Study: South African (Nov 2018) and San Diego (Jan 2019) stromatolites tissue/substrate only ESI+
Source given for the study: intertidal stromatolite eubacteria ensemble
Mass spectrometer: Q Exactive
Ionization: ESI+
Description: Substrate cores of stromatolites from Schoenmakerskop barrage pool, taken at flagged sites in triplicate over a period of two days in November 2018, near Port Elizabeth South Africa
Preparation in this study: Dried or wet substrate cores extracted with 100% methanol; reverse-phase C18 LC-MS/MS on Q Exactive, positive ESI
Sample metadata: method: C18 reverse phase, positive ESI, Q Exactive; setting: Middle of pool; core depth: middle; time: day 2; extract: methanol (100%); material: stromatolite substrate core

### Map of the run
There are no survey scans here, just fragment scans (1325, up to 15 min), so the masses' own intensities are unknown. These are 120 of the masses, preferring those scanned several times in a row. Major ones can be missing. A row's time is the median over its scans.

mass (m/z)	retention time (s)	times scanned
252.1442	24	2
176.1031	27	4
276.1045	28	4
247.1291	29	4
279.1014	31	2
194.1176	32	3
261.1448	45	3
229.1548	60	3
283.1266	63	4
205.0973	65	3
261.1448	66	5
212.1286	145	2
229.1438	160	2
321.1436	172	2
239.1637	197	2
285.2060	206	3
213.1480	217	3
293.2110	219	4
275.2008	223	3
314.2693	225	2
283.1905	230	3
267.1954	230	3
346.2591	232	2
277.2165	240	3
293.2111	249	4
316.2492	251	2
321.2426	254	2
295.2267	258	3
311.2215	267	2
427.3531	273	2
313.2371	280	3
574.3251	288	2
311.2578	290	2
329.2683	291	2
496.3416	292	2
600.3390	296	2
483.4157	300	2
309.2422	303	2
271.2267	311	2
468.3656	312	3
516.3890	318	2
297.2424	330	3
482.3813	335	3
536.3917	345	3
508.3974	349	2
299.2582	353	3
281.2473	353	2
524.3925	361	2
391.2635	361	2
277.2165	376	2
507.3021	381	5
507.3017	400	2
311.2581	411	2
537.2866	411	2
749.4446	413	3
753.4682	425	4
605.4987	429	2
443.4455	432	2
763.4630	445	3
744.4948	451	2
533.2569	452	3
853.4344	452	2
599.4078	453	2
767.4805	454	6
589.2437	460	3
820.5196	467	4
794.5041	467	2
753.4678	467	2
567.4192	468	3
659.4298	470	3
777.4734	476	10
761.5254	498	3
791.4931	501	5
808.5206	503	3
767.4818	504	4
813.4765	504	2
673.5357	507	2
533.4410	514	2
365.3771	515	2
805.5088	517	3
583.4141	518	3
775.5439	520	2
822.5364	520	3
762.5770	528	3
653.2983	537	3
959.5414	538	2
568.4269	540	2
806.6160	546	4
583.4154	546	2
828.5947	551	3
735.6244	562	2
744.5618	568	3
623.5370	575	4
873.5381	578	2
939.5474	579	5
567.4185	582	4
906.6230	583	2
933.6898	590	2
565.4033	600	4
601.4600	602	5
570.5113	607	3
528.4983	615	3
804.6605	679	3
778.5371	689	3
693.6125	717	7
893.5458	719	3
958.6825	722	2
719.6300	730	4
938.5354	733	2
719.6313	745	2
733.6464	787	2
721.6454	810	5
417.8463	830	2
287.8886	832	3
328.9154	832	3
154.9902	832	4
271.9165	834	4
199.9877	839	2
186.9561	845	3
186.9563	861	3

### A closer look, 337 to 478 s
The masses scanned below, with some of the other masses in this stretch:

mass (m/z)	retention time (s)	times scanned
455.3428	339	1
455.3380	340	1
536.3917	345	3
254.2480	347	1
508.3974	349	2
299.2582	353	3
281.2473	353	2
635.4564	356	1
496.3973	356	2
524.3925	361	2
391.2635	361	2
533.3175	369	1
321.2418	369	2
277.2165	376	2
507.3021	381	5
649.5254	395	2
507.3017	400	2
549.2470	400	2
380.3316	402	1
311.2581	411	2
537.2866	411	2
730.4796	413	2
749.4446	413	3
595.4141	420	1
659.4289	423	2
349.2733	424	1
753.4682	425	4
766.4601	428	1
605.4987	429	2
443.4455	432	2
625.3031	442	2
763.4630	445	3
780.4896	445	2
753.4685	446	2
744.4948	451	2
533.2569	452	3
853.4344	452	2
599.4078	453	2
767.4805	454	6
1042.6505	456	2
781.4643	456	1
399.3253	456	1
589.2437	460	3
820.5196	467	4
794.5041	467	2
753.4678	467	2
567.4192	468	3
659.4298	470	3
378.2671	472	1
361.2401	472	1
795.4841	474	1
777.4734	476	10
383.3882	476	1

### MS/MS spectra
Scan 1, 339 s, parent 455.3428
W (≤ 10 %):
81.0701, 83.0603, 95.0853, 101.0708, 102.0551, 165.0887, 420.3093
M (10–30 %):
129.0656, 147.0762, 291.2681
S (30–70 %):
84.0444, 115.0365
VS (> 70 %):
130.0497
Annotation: Fragments with one fitting formula: 147.0762 C5H11N2O3+, 130.0497 C5H8NO3+, 129.0656 C5H9N2O2+, 101.0708 C4H9N2O+, 95.0853 C7H11+, 84.0444 C4H6NO+, 83.0603 C4H7N2+, 81.0701 C6H9+. Possible markers: 84.0444 (glutamate or glutamine fragment).

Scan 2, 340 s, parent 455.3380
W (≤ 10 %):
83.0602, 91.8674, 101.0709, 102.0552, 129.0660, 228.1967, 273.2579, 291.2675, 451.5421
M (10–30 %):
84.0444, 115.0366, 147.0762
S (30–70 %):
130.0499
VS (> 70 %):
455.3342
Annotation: Fragments with one fitting formula: 147.0762 C5H11N2O3+, 130.0499 C5H8NO3+, 129.0660 C5H9N2O2+, 101.0709 C4H9N2O+, 84.0444 C4H6NO+. Possible markers: 84.0444 (glutamate or glutamine fragment).

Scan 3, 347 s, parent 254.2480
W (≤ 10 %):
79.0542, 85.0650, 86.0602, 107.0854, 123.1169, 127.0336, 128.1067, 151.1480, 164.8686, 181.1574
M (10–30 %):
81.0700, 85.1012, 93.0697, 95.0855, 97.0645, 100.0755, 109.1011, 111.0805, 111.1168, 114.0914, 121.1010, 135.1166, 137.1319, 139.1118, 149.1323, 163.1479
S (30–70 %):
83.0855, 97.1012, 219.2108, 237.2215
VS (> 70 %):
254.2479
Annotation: Likely formula C16H31NO ([M+H]+, ion C16H32NO+). Estimated probability 0.73. Likely class: Fatty Acyls.
Peak formulas, by exact mass:
- 254.2479 precursor
- 237.2215 C16H29O+
- 219.2108 C16H27+
- 151.1480 C11H19+
- 139.1118 C9H15O+
- 137.1319 C10H17+
- 135.1166 C10H15+
- 128.1067 C7H14NO+
- 123.1169 C9H15+
- 121.1010 C9H13+
- 114.0914 C6H12NO+
- 111.1168 C8H15+
- 111.0805 C7H11O+
- 109.1011 C8H13+
- 107.0854 C8H11+
- 100.0755 C5H10NO+
- 97.1012 C7H13+
- 97.0645 C6H9O+
- 95.0855 C7H11+
- 93.0697 C7H9+
- 86.0602 C4H8NO+
- 85.1012 C6H13+
- 85.0650 C5H9O+
- 83.0855 C6H11+
- 81.0700 C6H9+
- 79.0542 C6H7+

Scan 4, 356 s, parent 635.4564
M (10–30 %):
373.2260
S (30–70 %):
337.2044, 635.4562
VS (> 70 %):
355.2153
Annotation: Formula candidates: C43H59N2O2+ 0.26.

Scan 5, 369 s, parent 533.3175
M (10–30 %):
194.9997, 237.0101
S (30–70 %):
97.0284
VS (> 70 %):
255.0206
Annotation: Fragments with one fitting formula: 97.0284 C5H5O2+. Formula candidates: C34H46O3P+ 0.30.

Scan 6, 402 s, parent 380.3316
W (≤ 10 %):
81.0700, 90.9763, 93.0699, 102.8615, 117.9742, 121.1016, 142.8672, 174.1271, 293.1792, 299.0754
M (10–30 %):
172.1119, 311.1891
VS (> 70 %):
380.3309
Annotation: Fragments with one fitting formula: 174.1271 C12H16N+, 172.1119 C12H14N+, 121.1016 C9H13+, 93.0699 C7H9+, 81.0700 C6H9+.

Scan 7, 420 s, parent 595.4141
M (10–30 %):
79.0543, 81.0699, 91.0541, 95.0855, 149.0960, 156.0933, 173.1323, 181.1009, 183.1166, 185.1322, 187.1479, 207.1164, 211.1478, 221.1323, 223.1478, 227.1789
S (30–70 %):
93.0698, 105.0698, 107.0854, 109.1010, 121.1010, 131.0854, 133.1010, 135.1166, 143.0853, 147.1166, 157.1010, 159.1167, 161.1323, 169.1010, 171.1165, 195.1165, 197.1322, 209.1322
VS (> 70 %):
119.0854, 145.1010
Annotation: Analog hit: Astaxanthin | CC(C=CC=C(C)C=CC1C(C)C(=O)C(=O)CC1(C)C)=CC=CC=C(C)C=CC=C(C)C=CC1C(C)C(=O)C(=O)CC1(C)C | [M+H]+ | delta -1.9793 | +CH2 -O. That gives C41H54O3 ([M+H]+). The link is tentative.
Peak formulas, by exact mass:
- 223.1478 C17H19+
- 221.1323 C17H17+
- 211.1478 C16H19+
- 209.1322 C16H17+
- 207.1164 C16H15+
- 197.1322 C15H17+
- 195.1165 C15H15+
- 187.1479 C14H19+
- 185.1322 C14H17+
- 183.1166 C14H15+
- 181.1009 C14H13+
- 173.1323 C13H17+
- 171.1165 C13H15+
- 169.1010 C13H13+
- 161.1323 C12H17+
- 159.1167 C12H15+
- 157.1010 C12H13+
- 147.1166 C11H15+
- 145.1010 C11H13+
- 143.0853 C11H11+
- 135.1166 C10H15+
- 133.1010 C10H13+
- 131.0854 C10H11+
- 121.1010 C9H13+
- 119.0854 C9H11+
- 109.1010 C8H13+
- 107.0854 C8H11+
- 105.0698 C8H9+
- 95.0855 C7H11+
- 93.0698 C7H9+
- 81.0699 C6H9+

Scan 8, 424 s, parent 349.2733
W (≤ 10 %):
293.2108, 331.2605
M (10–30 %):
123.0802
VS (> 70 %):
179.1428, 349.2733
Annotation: Composition C22H37O3+; not identified further. Estimated probability 1.00.
Peak formulas, by exact mass:
- 349.2733 precursor
- 293.2108 C18H29O3+
- 179.1428 C12H19O+
- 123.0802 C8H11O+

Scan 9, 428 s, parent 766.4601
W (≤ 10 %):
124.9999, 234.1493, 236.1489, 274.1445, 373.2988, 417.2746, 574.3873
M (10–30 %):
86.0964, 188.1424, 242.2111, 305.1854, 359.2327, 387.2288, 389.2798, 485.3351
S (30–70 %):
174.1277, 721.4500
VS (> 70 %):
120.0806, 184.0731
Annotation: Fragments with one fitting formula: 174.1277 C12H16N+, 120.0806 C8H10N+, 86.0964 C5H12N+. Possible markers: 120.0806 (phenylalanine immonium).

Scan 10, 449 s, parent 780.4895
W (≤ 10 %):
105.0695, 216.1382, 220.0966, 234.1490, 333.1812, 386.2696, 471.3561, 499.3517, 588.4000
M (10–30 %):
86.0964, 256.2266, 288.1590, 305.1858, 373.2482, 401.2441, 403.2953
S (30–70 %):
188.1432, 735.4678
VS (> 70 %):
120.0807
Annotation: Likely formula C43H62N4O8 ([M+NH4]+, ion C43H66N5O8+). Estimated probability 0.96. Likely class: Peptidomimetics.
Peak formulas, by exact mass:
- 735.4678 C42H63N4O7+
- 588.4000 C33H54N3O6+
- 499.3517 C30H47N2O4+
- 403.2953 C24H39N2O3+
- 401.2441 C23H33N2O4+
- 386.2696 C24H36NO3+
- 373.2482 C22H33N2O3+
- 333.1812 C18H25N2O4+
- 305.1858 C17H25N2O3+
- 288.1590 C17H22NO3+
- 256.2266 C15H30NO2+
- 234.1490 C14H20NO2+
- 220.0966 C12H14NO3+
- 216.1382 C14H18NO+
- 188.1432 C13H18N+
- 120.0807 C8H10N+
- 105.0695 C8H9+
- 86.0964 C5H12N+

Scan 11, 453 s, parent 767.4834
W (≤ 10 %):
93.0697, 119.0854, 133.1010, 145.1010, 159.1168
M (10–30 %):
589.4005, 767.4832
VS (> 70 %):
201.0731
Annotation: Likely formula C47H68O7 ([M+Na]+, ion C47H68NaO7+). Estimated probability 0.93. Likely class: Prenol lipids.
Peak formulas, by exact mass:
- 767.4832 precursor
- 589.4005 C40H54NaO2+
- 201.0731 C7H14NaO5+
- 159.1168 C12H15+
- 145.1010 C11H13+
- 133.1010 C10H13+
- 119.0854 C9H11+
- 93.0697 C7H9+

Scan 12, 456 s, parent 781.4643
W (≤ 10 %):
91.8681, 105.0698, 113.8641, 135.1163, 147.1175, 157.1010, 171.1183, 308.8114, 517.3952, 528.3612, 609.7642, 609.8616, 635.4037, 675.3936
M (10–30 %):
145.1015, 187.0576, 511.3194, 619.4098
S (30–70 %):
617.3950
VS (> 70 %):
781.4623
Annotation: Neutral losses: C6H10O4 to 635.4037, C6H10O5 to 619.4098. Fragments with one fitting formula: 157.1010 C12H13+, 147.1175 C11H15+, 145.1015 C11H13+, 135.1163 C10H15+, 105.0698 C8H9+.

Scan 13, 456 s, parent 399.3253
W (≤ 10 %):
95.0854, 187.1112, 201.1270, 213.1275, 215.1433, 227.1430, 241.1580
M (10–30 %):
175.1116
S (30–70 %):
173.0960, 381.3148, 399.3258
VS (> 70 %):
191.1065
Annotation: Likely formula C27H42O2 ([M+H]+, ion C27H43O2+). Estimated probability 0.91. Likely class: Steroids and steroid derivatives.
Peak formulas, by exact mass:
- 399.3258 precursor
- 381.3148 C27H41O+
- 241.1580 C17H21O+
- 227.1430 C16H19O+
- 215.1433 C15H19O+
- 213.1275 C15H17O+
- 201.1270 C14H17O+
- 191.1065 C12H15O2+
- 187.1112 C13H15O+
- 175.1116 C12H15O+
- 173.0960 C12H13O+
- 95.0854 C7H11+
Ranked candidates for C27H42O2 [M+H]+:
- 0.44 CC(C)CCCC(C)C1CCC2C3=C(CCC21C)C1(C)CCC(O)CC1=CC3=O
- 0.06 CC1=C(C=CC2=CCCC3(C)C2CCC3C(C)CCCC(C)C)CC(O)CC1=O
- 0.50 something else

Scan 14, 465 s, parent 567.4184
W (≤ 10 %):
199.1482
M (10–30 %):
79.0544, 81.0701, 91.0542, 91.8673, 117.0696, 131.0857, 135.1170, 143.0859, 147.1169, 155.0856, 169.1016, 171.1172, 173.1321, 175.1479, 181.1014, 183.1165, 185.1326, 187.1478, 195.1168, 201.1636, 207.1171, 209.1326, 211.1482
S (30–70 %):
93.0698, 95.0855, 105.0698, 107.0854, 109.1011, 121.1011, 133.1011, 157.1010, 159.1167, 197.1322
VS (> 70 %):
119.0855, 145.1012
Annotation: Composition C40H55O2+; not identified further. Estimated probability 1.00. Likely class: Prenol lipids.
Peak formulas, by exact mass:
- 211.1482 C16H19+
- 209.1326 C16H17+
- 207.1171 C16H15+
- 201.1636 C15H21+
- 199.1482 C15H19+
- 197.1322 C15H17+
- 195.1168 C15H15+
- 187.1478 C14H19+
- 185.1326 C14H17+
- 183.1165 C14H15+
- 181.1014 C14H13+
- 175.1479 C13H19+
- 173.1321 C13H17+
- 171.1172 C13H15+
- 169.1016 C13H13+
- 159.1167 C12H15+
- 157.1010 C12H13+
- 155.0856 C12H11+
- 147.1169 C11H15+
- 145.1012 C11H13+
- 143.0859 C11H11+
- 135.1170 C10H15+
- 133.1011 C10H13+
- 131.0857 C10H11+
- 121.1011 C9H13+
- 119.0855 C9H11+
- 117.0696 C9H9+
- 109.1011 C8H13+
- 107.0854 C8H11+
- 105.0698 C8H9+
- 95.0855 C7H11+
- 93.0698 C7H9+
- 91.0542 C7H7+
- 81.0701 C6H9+
- 79.0544 C6H7+

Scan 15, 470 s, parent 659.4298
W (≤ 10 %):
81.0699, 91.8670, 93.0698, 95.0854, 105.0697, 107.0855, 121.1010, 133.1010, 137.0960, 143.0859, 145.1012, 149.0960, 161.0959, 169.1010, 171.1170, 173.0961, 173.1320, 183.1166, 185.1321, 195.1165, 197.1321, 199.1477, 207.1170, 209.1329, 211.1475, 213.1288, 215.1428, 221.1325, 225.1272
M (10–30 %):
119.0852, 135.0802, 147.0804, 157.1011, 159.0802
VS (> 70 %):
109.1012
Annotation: C42H58O6, seen as [M+H]+. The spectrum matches Fucoxanthin, CC(=O)OC1CC(C)(C)C(=C=CC(C)=CC=CC(C)=CC=CC=C(C)C=CC=C(C)C(=O)CC23OC2(C)CC(O)CC3(C)C)C(C)(O)C1 (MSI level 2). Belongs to Lipids and lipid-like molecules > Prenol lipids.
Peak formulas, by exact mass:
- 225.1272 C16H17O+
- 221.1325 C17H17+
- 215.1428 C15H19O+
- 211.1475 C16H19+
- 209.1329 C16H17+
- 207.1170 C16H15+
- 199.1477 C15H19+
- 197.1321 C15H17+
- 195.1165 C15H15+
- 185.1321 C14H17+
- 183.1166 C14H15+
- 173.1320 C13H17+
- 173.0961 C12H13O+
- 171.1170 C13H15+
- 169.1010 C13H13+
- 161.0959 C11H13O+
- 159.0802 C11H11O+
- 157.1011 C12H13+
- 149.0960 C10H13O+
- 147.0804 C10H11O+
- 145.1012 C11H13+
- 143.0859 C11H11+
- 137.0960 C9H13O+
- 135.0802 C9H11O+
- 133.1010 C10H13+
- 121.1010 C9H13+
- 119.0852 C9H11+
- 109.1012 C8H13+
- 107.0855 C8H11+
- 105.0697 C8H9+
- 95.0854 C7H11+
- 93.0698 C7H9+
- 81.0699 C6H9+

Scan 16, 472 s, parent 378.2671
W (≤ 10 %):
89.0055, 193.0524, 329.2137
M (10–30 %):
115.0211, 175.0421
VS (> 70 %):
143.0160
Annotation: Composition C19H40NO4S+; not identified further. Estimated probability 0.97. Likely class: Carboxylic acids and derivatives.
Peak formulas, by exact mass:
- 329.2137 C18H33O3S+
- 193.0524 C7H13O4S+
- 175.0421 C7H11O3S+
- 143.0160 C6H7O2S+
- 115.0211 C5H7OS+
- 89.0055 C3H5OS+

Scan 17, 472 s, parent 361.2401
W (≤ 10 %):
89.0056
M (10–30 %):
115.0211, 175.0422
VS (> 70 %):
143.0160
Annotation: [M+H]+ of C19H36O4S; a weak lead is methyl 3-(3-dodecoxy-3-oxopropyl)sulfanylpropanoate, CCCCCCCCCCCCOC(=O)CCSCCC(=O)OC or something close to it. Estimated probability 0.51.
Peak formulas, by exact mass:
- 175.0422 C7H11O3S+
- 143.0160 C6H7O2S+
- 115.0211 C5H7OS+
- 89.0056 C3H5OS+

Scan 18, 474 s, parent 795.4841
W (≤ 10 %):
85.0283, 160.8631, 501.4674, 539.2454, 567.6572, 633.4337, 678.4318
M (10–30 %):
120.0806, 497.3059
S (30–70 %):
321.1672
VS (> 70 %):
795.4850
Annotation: Neutral losses: C6H10O5 to 633.4337. Fragments with one fitting formula: 120.0806 C8H10N+, 85.0283 C4H5O2+. Possible markers: 120.0806 (phenylalanine immonium).

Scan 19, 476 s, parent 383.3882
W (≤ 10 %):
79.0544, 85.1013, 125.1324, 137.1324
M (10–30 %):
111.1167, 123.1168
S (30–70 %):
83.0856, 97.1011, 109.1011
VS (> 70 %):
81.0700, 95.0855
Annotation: Composition C25H51O2+; not identified further. Estimated probability 0.99.
Peak formulas, by exact mass:
- 137.1324 C10H17+
- 125.1324 C9H17+
- 123.1168 C9H15+
- 111.1167 C8H15+
- 109.1011 C8H13+
- 97.1011 C7H13+
- 95.0855 C7H11+
- 85.1013 C6H13+
- 83.0856 C6H11+
- 81.0700 C6H9+
- 79.0544 C6H7+

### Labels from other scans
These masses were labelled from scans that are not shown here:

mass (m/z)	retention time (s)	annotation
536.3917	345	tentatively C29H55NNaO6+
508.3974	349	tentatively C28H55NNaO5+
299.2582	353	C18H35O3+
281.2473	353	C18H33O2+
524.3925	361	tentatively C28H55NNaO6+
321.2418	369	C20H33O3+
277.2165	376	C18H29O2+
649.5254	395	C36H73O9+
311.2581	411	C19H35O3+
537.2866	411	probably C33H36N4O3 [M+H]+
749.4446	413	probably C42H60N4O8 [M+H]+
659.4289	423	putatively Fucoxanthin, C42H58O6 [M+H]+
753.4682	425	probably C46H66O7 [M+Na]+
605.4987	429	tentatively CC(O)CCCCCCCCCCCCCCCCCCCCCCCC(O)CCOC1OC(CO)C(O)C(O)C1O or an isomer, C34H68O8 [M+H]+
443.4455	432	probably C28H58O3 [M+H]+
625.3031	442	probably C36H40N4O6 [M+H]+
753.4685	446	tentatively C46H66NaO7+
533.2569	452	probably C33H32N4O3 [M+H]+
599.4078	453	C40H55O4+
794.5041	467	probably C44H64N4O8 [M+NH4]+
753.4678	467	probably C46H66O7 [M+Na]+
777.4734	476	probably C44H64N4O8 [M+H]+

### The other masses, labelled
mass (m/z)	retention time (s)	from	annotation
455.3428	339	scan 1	unknown
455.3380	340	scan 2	unknown
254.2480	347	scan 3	probably C16H31NO [M+H]+
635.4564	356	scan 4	unknown
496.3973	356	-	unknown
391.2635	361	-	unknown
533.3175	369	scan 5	unknown
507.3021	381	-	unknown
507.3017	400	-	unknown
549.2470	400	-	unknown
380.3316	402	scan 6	unknown
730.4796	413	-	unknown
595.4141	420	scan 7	probably C41H54O3 [M+H]+
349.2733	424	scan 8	C22H37O3+
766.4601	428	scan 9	unknown
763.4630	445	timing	probably [M+H]+ of the molecule that gives 780.4896 (C43H62N4O8)
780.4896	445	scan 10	probably C43H62N4O8 [M+NH4]+
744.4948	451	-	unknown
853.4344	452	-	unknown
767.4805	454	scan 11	probably C47H68O7 [M+Na]+
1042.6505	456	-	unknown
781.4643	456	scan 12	unknown
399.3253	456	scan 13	probably C27H42O2 [M+H]+
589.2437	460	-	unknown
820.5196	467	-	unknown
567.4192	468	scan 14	C40H55O2+
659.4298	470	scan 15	putatively Fucoxanthin, C42H58O6 [M+H]+
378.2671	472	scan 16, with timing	probably [M+NH4]+ of the molecule that gives 361.2401 (C19H36O4S), usually a lab contaminant
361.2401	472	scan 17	tentatively methyl 3-(3-dodecoxy-3-oxopropyl)sulfanylpropanoate or an isomer, C19H36O4S [M+H]+, usually a lab contaminant
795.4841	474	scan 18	unknown
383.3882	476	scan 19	C25H51O2+

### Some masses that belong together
- At 445 s, 2 masses probably come from one molecule, C43H62N4O8: 780.4896 [M+NH4]+ and 763.4630 [M+H]+.
- At 472 s, 2 masses probably come from one molecule, tentatively methyl 3-(3-dodecoxy-3-oxopropyl)sulfanylpropanoate or an isomer (C19H36O4S), usually a lab contaminant: 361.2401 [M+H]+ and 378.2671 [M+NH4]+.